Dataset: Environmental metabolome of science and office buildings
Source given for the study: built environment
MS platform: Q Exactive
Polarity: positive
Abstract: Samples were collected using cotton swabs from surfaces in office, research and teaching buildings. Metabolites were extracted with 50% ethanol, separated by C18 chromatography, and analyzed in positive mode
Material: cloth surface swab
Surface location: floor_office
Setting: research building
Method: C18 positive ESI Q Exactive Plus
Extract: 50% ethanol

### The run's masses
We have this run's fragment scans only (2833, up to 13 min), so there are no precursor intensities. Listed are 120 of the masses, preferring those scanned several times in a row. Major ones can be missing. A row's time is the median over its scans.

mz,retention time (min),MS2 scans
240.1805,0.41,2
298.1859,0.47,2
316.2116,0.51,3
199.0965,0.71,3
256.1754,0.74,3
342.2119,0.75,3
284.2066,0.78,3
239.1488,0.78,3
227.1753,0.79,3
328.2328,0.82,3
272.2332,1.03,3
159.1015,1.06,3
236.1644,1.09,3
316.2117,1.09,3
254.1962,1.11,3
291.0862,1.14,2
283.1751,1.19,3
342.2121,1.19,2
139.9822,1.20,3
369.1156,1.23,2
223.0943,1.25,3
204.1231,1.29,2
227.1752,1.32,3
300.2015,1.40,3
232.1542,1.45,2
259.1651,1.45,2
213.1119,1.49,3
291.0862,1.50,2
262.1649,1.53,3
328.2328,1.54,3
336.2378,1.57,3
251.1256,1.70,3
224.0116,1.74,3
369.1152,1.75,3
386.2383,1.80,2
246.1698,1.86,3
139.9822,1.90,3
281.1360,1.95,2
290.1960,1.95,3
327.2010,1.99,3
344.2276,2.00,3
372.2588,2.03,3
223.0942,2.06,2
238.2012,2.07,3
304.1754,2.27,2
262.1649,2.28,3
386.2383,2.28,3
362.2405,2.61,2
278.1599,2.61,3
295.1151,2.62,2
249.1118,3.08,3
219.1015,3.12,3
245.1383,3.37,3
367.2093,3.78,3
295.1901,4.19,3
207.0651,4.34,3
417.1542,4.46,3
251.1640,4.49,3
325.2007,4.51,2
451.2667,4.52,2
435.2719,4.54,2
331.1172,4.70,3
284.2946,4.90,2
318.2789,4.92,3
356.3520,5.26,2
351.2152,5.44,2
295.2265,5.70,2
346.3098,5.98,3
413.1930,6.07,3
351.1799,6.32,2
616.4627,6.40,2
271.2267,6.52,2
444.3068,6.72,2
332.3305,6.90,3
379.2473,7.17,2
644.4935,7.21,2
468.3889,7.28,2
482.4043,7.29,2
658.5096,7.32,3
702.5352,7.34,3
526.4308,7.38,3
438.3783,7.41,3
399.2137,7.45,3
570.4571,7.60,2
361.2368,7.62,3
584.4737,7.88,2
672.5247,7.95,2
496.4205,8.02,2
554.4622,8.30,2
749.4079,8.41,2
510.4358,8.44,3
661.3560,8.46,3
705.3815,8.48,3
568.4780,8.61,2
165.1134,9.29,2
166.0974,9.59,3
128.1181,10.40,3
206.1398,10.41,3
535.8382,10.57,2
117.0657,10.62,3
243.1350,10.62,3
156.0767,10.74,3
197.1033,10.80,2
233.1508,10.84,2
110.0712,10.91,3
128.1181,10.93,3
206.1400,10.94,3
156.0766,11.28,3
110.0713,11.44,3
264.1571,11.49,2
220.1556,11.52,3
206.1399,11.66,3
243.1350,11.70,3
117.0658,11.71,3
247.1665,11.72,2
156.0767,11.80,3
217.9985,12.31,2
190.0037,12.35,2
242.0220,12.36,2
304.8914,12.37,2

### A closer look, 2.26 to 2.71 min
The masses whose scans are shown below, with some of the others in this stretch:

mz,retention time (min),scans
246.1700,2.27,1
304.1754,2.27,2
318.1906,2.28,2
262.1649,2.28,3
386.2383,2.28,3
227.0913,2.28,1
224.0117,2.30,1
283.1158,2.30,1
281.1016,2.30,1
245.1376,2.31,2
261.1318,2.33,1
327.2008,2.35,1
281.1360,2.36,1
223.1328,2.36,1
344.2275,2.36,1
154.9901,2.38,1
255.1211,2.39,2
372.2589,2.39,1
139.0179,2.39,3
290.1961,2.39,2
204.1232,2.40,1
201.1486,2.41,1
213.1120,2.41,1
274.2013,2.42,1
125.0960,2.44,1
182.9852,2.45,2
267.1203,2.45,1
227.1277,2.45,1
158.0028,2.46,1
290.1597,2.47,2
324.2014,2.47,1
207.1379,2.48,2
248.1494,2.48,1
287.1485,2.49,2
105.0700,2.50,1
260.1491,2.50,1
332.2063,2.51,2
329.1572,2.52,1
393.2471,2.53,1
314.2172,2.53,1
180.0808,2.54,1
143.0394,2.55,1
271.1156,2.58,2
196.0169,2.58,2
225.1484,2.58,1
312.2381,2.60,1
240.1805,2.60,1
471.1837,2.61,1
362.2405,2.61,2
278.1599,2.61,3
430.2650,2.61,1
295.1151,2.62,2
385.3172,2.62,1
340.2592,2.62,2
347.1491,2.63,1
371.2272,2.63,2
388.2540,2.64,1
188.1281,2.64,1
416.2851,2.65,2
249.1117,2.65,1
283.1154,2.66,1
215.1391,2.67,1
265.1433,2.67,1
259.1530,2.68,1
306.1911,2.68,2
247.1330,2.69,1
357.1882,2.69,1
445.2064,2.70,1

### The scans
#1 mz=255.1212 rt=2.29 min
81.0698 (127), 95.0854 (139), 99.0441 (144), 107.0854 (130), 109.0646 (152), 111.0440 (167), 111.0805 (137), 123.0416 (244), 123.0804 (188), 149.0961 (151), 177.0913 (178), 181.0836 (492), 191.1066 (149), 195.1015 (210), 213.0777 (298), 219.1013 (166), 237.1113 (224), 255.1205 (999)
Best ion formula, uncertain: C11H20NaO5+. Confidence 0.72.
Peak assignments: 255.1205 C11H20NaO5+ precursor | 195.1015 C11H15O3+ | 181.0836 C8H14NaO3+ loss of C3H6O2 | 177.0913 C11H13O2+ | 149.0961 C10H13O+ | 123.0804 C8H11O+ | 123.0416 C5H8NaO2+ loss of C6H12O3 | 111.0805 C7H11O+ loss of C4H9NaO4 | 111.0440 C6H7O2+ | 109.0646 C7H9O+ | 107.0854 C8H11+ | 99.0441 C5H7O2+ loss of C6H13NaO3 | 95.0854 C7H11+ loss of C4H9NaO5 | 81.0698 C6H9+ loss of C5H11NaO5

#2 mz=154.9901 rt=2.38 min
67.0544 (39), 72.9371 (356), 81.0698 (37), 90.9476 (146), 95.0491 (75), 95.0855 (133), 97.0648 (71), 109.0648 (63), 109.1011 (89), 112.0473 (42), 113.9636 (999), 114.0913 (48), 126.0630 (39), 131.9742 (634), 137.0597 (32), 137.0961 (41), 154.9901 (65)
Reads as inorganic or metal-containing ion. Confidence 0.80.

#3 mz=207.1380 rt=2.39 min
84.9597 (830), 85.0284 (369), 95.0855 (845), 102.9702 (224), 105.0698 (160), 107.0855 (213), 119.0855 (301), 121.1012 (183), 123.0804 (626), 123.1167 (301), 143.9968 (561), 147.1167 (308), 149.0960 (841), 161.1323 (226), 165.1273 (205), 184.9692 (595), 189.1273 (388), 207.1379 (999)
C13H19O2+; most likely C13H18O2 as [M+H]+. No structure assigned. Confidence 0.88.
Peak assignments: 207.1379 C13H19O2+ precursor | 189.1273 C13H17O+ loss of H2O | 165.1273 C11H17O+ loss of C2H2O | 161.1323 C12H17+ loss of CH2O2 | 149.0960 C10H13O+ loss of C3H6O | 147.1167 C11H15+ loss of C2H4O2 | 123.1167 C9H15+ loss of C4H4O2 | 123.0804 C8H11O+ loss of C5H8O | 121.1012 C9H13+ loss of C4H6O2 | 119.0855 C9H11+ loss of C4H8O2 | 107.0855 C8H11+ loss of C5H8O2 | 105.0698 C8H9+ loss of C5H10O2 | 95.0855 C7H11+ loss of C6H8O2 | 85.0284 C4H5O2+ loss of C9H14

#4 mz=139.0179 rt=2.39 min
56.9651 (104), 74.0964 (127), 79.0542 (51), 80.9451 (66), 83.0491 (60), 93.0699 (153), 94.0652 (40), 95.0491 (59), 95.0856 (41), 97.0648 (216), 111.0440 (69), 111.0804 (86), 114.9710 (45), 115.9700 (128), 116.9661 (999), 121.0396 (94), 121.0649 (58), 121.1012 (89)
No confident match or formula.

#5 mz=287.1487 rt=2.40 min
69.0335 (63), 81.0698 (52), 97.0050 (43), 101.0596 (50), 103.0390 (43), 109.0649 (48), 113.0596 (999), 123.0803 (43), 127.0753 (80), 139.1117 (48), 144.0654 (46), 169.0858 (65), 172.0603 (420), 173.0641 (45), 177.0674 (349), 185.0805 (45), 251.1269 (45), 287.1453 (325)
Tentatively C=C(C)C(=O)OCCOCCOCCOC(=O)C(=C)C (C14H22O6, [M+H]+). A better scan would help confirm this. Confidence 0.62.
Peak assignments: 251.1269 C14H19O4+ loss of 2 H2O | 185.0805 C9H13O4+ loss of C5H10O2 | 169.0858 C9H13O3+ loss of C5H10O3 | 139.1117 C9H15O+ loss of C5H8O5 | 127.0753 C7H11O2+ loss of C7H12O4 | 123.0803 C8H11O+ loss of C6H12O5 | 113.0596 C6H9O2+ loss of C8H14O4 | 109.0649 C7H9O+ loss of C7H14O5 | 103.0390 C4H7O3+ loss of C10H16O3 | 101.0596 C5H9O2+ loss of C9H14O4 | 81.0698 C6H9+ | 69.0335 C4H5O+
Ranked candidates for C14H22O6 [M+H]+: C=C(C)C(=O)OCCOCCOCCOC(=O)C(=C)C 62% | none of these 38%

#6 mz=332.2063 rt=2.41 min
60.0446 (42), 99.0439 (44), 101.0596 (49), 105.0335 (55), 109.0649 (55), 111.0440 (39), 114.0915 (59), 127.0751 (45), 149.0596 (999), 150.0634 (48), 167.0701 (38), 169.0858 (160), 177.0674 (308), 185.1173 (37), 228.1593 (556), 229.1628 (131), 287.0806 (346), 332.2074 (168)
Best ion formula, uncertain: C16H30NO6+. A better scan would help confirm this. Confidence 0.72.
Peak assignments: 332.2074 C16H30NO6+ precursor | 228.1593 C12H22NO3+ loss of C4H8O3 | 169.0858 C9H13O3+ loss of C7H17NO3 | 149.0596 C9H9O2+ | 127.0751 C7H11O2+ | 109.0649 C7H9O+ | 105.0335 C7H5O+ | 101.0596 C5H9O2+ | 99.0439 C5H7O2+

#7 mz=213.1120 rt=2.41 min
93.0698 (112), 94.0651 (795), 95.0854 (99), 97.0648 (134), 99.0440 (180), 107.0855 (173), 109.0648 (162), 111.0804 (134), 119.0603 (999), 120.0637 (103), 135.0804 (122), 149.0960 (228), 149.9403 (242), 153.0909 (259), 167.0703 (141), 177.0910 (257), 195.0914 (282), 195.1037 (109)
C11H17O4+; most likely C11H16O4 as [M+H]+. No structure assigned.

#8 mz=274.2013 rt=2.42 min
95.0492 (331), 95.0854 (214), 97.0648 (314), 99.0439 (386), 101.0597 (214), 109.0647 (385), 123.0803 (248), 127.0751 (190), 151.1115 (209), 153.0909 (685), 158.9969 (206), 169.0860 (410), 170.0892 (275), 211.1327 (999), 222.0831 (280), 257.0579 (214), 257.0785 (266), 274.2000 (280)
Best ion formula, uncertain: C14H28NO4+. Confidence 0.83.
Peak assignments: 274.2000 C14H28NO4+ precursor | 211.1327 C12H19O3+ | 127.0751 C7H11O2+ loss of C7H17NO2 | 123.0803 C8H11O+ | 109.0647 C7H9O+ | 101.0597 C5H9O2+ loss of C9H19NO2 | 99.0439 C5H7O2+ loss of C9H21NO2 | 97.0648 C6H9O+ loss of C8H19NO3 | 95.0854 C7H11+ loss of C7H17NO4 | 95.0492 C6H7O+

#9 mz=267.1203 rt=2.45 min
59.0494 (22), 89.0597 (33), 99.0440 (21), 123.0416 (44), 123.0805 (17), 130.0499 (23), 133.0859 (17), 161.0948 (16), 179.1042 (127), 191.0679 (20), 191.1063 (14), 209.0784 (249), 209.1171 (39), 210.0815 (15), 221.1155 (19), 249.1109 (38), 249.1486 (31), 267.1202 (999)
C12H20NaO5+; most likely C12H20O5 as [M+Na]+. No structure assigned. Confidence 0.83.
Peak assignments: 267.1202 C12H20NaO5+ precursor | 221.1155 C11H18NaO3+ loss of CH2O2 | 209.1171 C12H17O3+ | 209.0784 C9H14NaO4+ loss of C3H6O | 191.1063 C12H15O2+ | 191.0679 C9H12NaO3+ loss of C3H8O2 | 179.1042 C9H16NaO2+ loss of C3H4O3 | 133.0859 C6H13O3+ loss of C6H7NaO2 | 123.0805 C8H11O+ loss of C4H9NaO4 | 123.0416 C5H8NaO2+ loss of C7H12O3 | 99.0440 C5H7O2+ loss of C7H13NaO3 | 89.0597 C4H9O2+ loss of C8H11NaO3 | 59.0494 C3H7O+

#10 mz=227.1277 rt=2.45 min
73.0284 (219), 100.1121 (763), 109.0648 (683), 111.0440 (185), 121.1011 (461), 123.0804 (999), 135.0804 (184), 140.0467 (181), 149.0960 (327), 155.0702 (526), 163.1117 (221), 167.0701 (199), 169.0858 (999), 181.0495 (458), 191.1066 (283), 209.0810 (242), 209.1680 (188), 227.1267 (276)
C12H19O4+; most likely C12H18O4 as [M+H]+. No structure assigned. Confidence 0.80.
Peak assignments: 227.1267 C12H19O4+ precursor | 191.1066 C12H15O2+ loss of 2 H2O | 169.0858 C9H13O3+ loss of C3H6O | 167.0701 C9H11O3+ loss of C3H8O | 163.1117 C11H15O+ loss of CH2O2 + H2O | 155.0702 C8H11O3+ loss of C4H8O | 149.0960 C10H13O+ loss of C2H6O3 | 140.0467 C7H8O3+• | 135.0804 C9H11O+ loss of C3H8O3 | 123.0804 C8H11O+ loss of C4H8O3 | 121.1011 C9H13+ loss of C3H6O4 | 111.0440 C6H7O2+ loss of C6H12O2 | 109.0648 C7H9O+ loss of C5H10O3 | 73.0284 C3H5O2+ loss of C9H14O2

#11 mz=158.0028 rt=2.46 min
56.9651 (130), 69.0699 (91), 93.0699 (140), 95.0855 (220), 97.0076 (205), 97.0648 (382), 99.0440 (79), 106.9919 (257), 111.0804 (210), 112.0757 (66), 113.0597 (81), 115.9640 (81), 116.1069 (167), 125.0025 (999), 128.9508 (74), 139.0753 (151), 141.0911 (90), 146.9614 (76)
No annotation.

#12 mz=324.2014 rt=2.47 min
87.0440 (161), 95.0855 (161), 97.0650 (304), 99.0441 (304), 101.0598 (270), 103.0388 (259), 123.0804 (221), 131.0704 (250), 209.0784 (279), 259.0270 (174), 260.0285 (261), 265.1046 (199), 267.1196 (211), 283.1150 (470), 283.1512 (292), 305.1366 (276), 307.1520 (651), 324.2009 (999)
Best ion formula, uncertain: C14H30NO7+. Another ion of the same compound would help confirm this.

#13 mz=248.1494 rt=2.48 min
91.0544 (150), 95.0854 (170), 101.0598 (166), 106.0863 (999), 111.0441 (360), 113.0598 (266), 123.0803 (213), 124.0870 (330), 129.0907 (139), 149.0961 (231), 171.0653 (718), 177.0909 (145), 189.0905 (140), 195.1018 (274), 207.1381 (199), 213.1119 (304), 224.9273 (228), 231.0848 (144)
Best ion formula, uncertain: C11H22NO5+. Confidence 0.59.
Peak assignments: 213.1119 C11H17O4+ loss of H2O + NH3 | 195.1018 C11H15O3+ loss of 2 H2O + NH3 | 177.0909 C11H13O2+ | 171.0653 C8H11O4+ | 149.0961 C10H13O+ | 129.0907 C7H13O2+ loss of C4H9NO3 | 123.0803 C8H11O+ | 113.0598 C6H9O2+ loss of C5H13NO3 | 111.0441 C6H7O2+ | 101.0598 C5H9O2+ loss of C6H13NO3 | 95.0854 C7H11+ loss of C4H11NO5 | 91.0544 C7H7+

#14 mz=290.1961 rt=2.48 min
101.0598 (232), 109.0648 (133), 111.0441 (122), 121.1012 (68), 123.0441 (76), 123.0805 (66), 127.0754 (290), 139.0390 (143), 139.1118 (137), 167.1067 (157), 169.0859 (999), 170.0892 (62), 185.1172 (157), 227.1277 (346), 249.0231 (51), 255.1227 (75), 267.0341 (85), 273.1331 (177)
Best ion formula, uncertain: C14H28NO5+. Confidence 0.55.
Peak assignments: 227.1277 C12H19O4+ | 185.1172 C10H17O3+ loss of C4H11NO2 | 139.1118 C9H15O+ loss of C5H13NO4 | 139.0390 C7H7O3+ | 127.0754 C7H11O2+ loss of C7H17NO3 | 123.0805 C8H11O+ | 123.0441 C7H7O2+ | 121.1012 C9H13+ | 111.0441 C6H7O2+ | 109.0648 C7H9O+ | 101.0598 C5H9O2+ loss of C9H19NO3

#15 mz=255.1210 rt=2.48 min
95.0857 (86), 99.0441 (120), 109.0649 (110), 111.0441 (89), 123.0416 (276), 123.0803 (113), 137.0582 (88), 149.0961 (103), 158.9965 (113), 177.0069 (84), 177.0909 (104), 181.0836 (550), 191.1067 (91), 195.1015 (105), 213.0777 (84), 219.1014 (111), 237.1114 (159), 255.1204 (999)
Best ion formula, uncertain: C11H20NaO5+. A better scan would help confirm this. Confidence 0.65.
Peak assignments: 255.1204 C11H20NaO5+ precursor | 195.1015 C11H15O3+ | 181.0836 C8H14NaO3+ loss of C3H6O2 | 177.0909 C11H13O2+ | 149.0961 C10H13O+ | 123.0803 C8H11O+ | 123.0416 C5H8NaO2+ loss of C6H12O3 | 111.0441 C6H7O2+ | 109.0649 C7H9O+ | 99.0441 C5H7O2+ loss of C6H13NaO3 | 95.0857 C7H11+ loss of C4H9NaO5

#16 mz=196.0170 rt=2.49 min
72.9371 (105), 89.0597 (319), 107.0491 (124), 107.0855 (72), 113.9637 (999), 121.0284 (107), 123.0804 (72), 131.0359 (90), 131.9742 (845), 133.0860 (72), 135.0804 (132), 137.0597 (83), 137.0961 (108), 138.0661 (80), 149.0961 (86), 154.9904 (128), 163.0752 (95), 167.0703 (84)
Likely iron adduct ion: FeC6H10N3O+. Confidence 0.52.

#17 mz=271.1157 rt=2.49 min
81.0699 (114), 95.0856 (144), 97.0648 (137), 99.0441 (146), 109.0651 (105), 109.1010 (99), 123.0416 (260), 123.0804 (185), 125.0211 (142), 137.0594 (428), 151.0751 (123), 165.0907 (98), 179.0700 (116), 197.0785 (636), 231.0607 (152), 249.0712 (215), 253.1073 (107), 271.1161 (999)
Fragments with one fitting formula: 123.0804 C8H11O+, 109.1010 C8H13+, 109.0651 C7H9O+, 99.0441 C5H7O2+, 97.0648 C6H9O+, 95.0856 C7H11+, 81.0699 C6H9+. Candidate ion formulas, none certain: C11H20NaO6+ 0.19.

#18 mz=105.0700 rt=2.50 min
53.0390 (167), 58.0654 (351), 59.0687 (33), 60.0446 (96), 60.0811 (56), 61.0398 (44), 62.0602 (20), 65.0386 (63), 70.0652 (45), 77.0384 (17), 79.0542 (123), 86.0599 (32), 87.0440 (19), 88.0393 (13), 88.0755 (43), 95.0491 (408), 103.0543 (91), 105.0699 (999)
Fragments with one fitting formula: 103.0543 C8H7+, 79.0542 C6H7+, 65.0386 C5H5+, 53.0390 C4H5+.

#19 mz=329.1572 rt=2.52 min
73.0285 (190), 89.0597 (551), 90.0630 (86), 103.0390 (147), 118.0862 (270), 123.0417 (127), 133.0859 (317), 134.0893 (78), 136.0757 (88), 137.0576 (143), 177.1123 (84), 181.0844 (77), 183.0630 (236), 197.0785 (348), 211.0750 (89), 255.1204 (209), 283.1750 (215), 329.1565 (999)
Fragments with one fitting formula: 136.0757 C8H10NO+, 133.0859 C6H13O3+, 118.0862 C5H12NO2+, 103.0390 C4H7O3+, 89.0597 C4H9O2+, 73.0285 C3H5O2+.

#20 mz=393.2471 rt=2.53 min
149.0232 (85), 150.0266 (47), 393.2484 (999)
C18H34N4NaO4+; most likely C18H34N4O4 as [M+Na]+. No structure assigned. Another ion of the same compound would help confirm this. Confidence 0.77.
Peak assignments: 393.2484 C18H34N4NaO4+ precursor | 150.0266 C4H5N3NaO2+ | 149.0232 C8H5O3+

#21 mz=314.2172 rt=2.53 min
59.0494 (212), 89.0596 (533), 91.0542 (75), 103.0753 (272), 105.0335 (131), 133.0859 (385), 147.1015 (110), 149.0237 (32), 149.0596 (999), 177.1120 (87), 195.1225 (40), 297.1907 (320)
[M+NH4]+ of C13H28O7, probably hexaethylene glycol monomethyl ether, COCCOCCOCCOCCOCCOCCO. Confidence 0.71. Likely class: Organooxygen compounds.
Peak assignments: 297.1907 C13H29O7+ loss of NH3 | 149.0596 C9H9O2+ | 147.1015 C7H15O3+ | 133.0859 C6H13O3+ | 105.0335 C7H5O+ | 103.0753 C5H11O2+ | 91.0542 C7H7+ | 89.0596 C4H9O2+ | 59.0494 C3H7O+
Ranked candidates for C13H28O7 [M+NH4]+: hexaethylene glycol monomethyl ether, COCCOCCOCCOCCOCCOCCO 71% | none of these 29%

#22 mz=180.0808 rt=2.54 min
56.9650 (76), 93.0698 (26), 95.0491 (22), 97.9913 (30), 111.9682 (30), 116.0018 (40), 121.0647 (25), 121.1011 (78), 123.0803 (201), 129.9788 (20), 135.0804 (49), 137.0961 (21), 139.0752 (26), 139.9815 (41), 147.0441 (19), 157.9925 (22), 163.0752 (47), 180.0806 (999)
Not annotated.

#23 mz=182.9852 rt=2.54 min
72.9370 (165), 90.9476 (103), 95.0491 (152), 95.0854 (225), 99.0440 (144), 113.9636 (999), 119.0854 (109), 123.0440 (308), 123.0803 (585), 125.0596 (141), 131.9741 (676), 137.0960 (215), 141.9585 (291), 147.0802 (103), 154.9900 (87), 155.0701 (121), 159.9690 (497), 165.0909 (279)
Likely iron adduct ion: FeC5H7N2O2+. A better scan would help confirm this. Confidence 0.92.

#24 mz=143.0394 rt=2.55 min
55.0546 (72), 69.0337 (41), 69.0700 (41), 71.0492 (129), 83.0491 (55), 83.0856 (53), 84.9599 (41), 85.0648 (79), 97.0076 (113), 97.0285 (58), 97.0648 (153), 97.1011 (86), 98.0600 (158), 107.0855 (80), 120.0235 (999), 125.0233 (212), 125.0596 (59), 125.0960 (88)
Fragments with one fitting formula: 98.0600 C5H8NO+, 97.0648 C6H9O+, 83.0491 C5H7O+, 71.0492 C4H7O+, 55.0546 C4H7+.

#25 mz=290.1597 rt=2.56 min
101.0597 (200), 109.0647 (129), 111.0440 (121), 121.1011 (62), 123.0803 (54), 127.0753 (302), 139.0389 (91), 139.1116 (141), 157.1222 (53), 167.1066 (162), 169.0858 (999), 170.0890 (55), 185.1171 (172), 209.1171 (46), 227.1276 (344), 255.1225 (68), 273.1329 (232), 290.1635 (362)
Ion formula C13H24NO6+; adduct and structure open. Confidence 0.99.
Peak assignments: 273.1329 C13H21O6+ loss of NH3 | 255.1225 C13H19O5+ loss of H2O + NH3 | 227.1276 C12H19O4+ loss of CH5NO2 | 209.1171 C12H17O3+ | 185.1171 C10H17O3+ loss of C3H7NO3 | 169.0858 C9H13O3+ loss of C4H11NO3 | 167.1066 C10H15O2+ loss of C3H9NO4 | 157.1222 C9H17O2+ loss of C4H7NO4 | 139.1116 C9H15O+ loss of C4H9NO5 | 139.0389 C7H7O3+ | 127.0753 C7H11O2+ loss of C6H13NO4 | 123.0803 C8H11O+ loss of C5H13NO5 | 121.1011 C9H13+ loss of C4H11NO6 | 111.0440 C6H7O2+ loss of C7H17NO4 | 109.0647 C7H9O+ loss of C6H15NO5 | 101.0597 C5H9O2+ loss of C8H15NO4

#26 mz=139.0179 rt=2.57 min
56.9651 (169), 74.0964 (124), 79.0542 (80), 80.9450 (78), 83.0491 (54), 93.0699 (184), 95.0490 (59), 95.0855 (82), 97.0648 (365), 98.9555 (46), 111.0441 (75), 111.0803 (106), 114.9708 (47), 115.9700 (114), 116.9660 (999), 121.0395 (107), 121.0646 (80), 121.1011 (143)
No annotation.

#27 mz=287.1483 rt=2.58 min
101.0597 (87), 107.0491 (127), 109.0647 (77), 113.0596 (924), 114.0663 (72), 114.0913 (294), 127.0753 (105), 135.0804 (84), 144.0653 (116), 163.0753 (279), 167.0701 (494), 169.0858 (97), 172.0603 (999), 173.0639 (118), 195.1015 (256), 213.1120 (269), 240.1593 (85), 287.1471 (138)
Ion formula C14H23O6+; adduct and structure open. A better scan would help confirm this. Confidence 0.92.
Peak assignments: 287.1471 C14H23O6+ precursor | 213.1120 C11H17O4+ loss of C3H6O2 | 195.1015 C11H15O3+ loss of C3H8O3 | 169.0858 C9H13O3+ loss of C5H10O3 | 167.0701 C9H11O3+ loss of C5H12O3 | 135.0804 C9H11O+ loss of C5H12O5 | 127.0753 C7H11O2+ loss of C7H12O4 | 113.0596 C6H9O2+ loss of C8H14O4 | 109.0647 C7H9O+ loss of C7H14O5 | 107.0491 C7H7O+ loss of C7H16O5 | 101.0597 C5H9O2+ loss of C9H14O4

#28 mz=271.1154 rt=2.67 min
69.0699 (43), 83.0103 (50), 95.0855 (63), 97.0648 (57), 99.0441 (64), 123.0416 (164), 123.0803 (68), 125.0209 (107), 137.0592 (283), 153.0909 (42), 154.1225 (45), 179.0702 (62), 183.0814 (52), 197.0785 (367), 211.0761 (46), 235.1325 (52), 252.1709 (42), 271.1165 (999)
Best ion formula, uncertain: C11H20NaO6+. This spectrum alone may not be enough to confirm it. Confidence 0.57.
Peak assignments: 271.1165 C11H20NaO6+ precursor | 197.0785 C8H14NaO4+ loss of C3H6O2 | 179.0702 C10H11O3+ | 153.0909 C9H13O2+ | 137.0592 C8H9O2+ | 125.0209 C4H6NaO3+ loss of C7H14O3 | 123.0803 C8H11O+ | 123.0416 C5H8NaO2+ loss of C6H12O4 | 99.0441 C5H7O2+ loss of C6H13NaO4 | 97.0648 C6H9O+ loss of C5H11NaO5 | 95.0855 C7H11+ loss of C4H9NaO6 | 83.0103 C2H4NaO2+ loss of C9H16O4 | 69.0699 C5H9+

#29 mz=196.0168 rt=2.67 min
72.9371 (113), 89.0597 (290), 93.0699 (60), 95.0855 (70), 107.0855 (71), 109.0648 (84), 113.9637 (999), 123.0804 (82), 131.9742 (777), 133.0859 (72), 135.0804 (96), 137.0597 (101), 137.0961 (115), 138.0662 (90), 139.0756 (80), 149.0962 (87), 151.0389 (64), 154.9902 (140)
Likely iron adduct ion: FeC6H10N3O+. Confidence 0.73.

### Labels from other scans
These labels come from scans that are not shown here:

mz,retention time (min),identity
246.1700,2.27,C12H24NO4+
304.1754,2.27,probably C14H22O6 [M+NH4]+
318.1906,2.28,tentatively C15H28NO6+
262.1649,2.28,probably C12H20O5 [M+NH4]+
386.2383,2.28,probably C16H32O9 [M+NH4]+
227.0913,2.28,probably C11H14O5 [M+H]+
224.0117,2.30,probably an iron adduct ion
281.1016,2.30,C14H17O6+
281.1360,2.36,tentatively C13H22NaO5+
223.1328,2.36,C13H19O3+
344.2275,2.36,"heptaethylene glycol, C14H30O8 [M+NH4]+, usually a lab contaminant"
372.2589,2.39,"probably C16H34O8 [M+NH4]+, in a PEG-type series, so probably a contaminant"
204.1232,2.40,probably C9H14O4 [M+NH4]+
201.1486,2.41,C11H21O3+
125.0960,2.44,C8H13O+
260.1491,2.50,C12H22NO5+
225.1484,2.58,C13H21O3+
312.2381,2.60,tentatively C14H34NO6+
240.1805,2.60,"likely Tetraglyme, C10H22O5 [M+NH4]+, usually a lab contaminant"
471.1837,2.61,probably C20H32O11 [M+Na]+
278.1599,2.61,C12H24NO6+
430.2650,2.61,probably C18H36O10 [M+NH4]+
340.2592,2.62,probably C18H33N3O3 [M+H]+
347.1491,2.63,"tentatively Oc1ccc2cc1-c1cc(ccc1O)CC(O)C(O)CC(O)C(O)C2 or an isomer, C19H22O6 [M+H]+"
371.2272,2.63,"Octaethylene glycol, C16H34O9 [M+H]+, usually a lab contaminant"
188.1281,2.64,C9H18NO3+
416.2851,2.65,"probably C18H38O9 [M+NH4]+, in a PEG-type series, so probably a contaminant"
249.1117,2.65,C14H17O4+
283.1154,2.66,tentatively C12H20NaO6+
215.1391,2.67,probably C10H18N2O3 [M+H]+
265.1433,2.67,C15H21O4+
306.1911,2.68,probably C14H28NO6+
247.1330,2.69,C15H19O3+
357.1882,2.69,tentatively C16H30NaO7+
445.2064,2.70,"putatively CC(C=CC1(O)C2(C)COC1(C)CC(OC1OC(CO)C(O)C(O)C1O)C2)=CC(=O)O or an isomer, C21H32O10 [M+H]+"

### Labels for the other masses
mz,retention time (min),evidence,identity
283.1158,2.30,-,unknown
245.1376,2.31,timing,probably [M+H]+ of the molecule that gives 262.1649 (C12H20O5)
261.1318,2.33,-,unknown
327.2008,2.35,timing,"probably [M+H]+ of the molecule that gives 344.2275 (heptaethylene glycol), usually a lab contaminant"
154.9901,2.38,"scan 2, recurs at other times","probably an inorganic or metal-containing ion (perhaps background, or a peak's tail)"
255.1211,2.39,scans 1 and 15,tentatively C11H20NaO5+
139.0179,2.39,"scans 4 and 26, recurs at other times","unknown (perhaps background, or a peak's tail)"
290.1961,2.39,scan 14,tentatively C14H28NO5+
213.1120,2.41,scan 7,probably C11H16O4 [M+H]+
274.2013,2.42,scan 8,tentatively C14H28NO4+
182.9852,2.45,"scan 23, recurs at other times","probably an iron adduct ion (perhaps background, or a peak's tail)"
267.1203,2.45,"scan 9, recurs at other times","probably C12H20O5 [M+Na]+ (perhaps background, or a peak's tail)"
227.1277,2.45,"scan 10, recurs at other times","probably C12H18O4 [M+H]+ (perhaps background, or a peak's tail)"
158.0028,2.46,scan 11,unknown
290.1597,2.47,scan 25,C13H24NO6+
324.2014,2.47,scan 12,tentatively C14H30NO7+
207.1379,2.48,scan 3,probably C13H18O2 [M+H]+
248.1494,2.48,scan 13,tentatively C11H22NO5+
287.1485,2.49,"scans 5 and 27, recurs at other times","tentatively C=C(C)C(=O)OCCOCCOCCOC(=O)C(=C)C, C14H22O6 [M+H]+, usually a lab contaminant (perhaps background, or a peak's tail)"
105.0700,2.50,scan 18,unknown
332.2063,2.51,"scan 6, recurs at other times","tentatively C16H30NO6+ (perhaps background, or a peak's tail)"
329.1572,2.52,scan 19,unknown
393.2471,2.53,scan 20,probably C18H34N4O4 [M+Na]+
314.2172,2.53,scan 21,"likely hexaethylene glycol monomethyl ether, C13H28O7 [M+NH4]+, usually a lab contaminant"
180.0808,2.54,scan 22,unknown
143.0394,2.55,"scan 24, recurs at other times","unknown (perhaps background, or a peak's tail)"
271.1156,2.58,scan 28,tentatively C11H20NaO6+
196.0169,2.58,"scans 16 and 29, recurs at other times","probably an iron adduct ion (perhaps background, or a peak's tail)"
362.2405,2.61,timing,probably [M+Na]+ of the molecule that gives 340.2592 (C18H33N3O3)
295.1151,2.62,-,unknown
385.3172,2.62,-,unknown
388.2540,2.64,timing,"probably [M+NH4]+ of the molecule that gives 371.2272 (Octaethylene glycol), usually a lab contaminant"
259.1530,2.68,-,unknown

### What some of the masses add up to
- At 2.28 min, 2 masses probably come from one molecule, C12H20O5: 262.1649 [M+NH4]+ and 245.1376 [M+H]+.
- At 2.36 min, 2 masses probably come from one molecule, heptaethylene glycol (C14H30O8), usually a lab contaminant: 344.2275 [M+NH4]+ and 327.2008 [M+H]+.
- At 2.62 min, 2 masses probably come from one molecule, C18H33N3O3: 340.2592 [M+H]+ and 362.2405 [M+Na]+.
- At 2.63 min, 2 masses probably come from one molecule, Octaethylene glycol (C16H34O9), usually a lab contaminant: 371.2272 [M+H]+ and 388.2540 [M+NH4]+.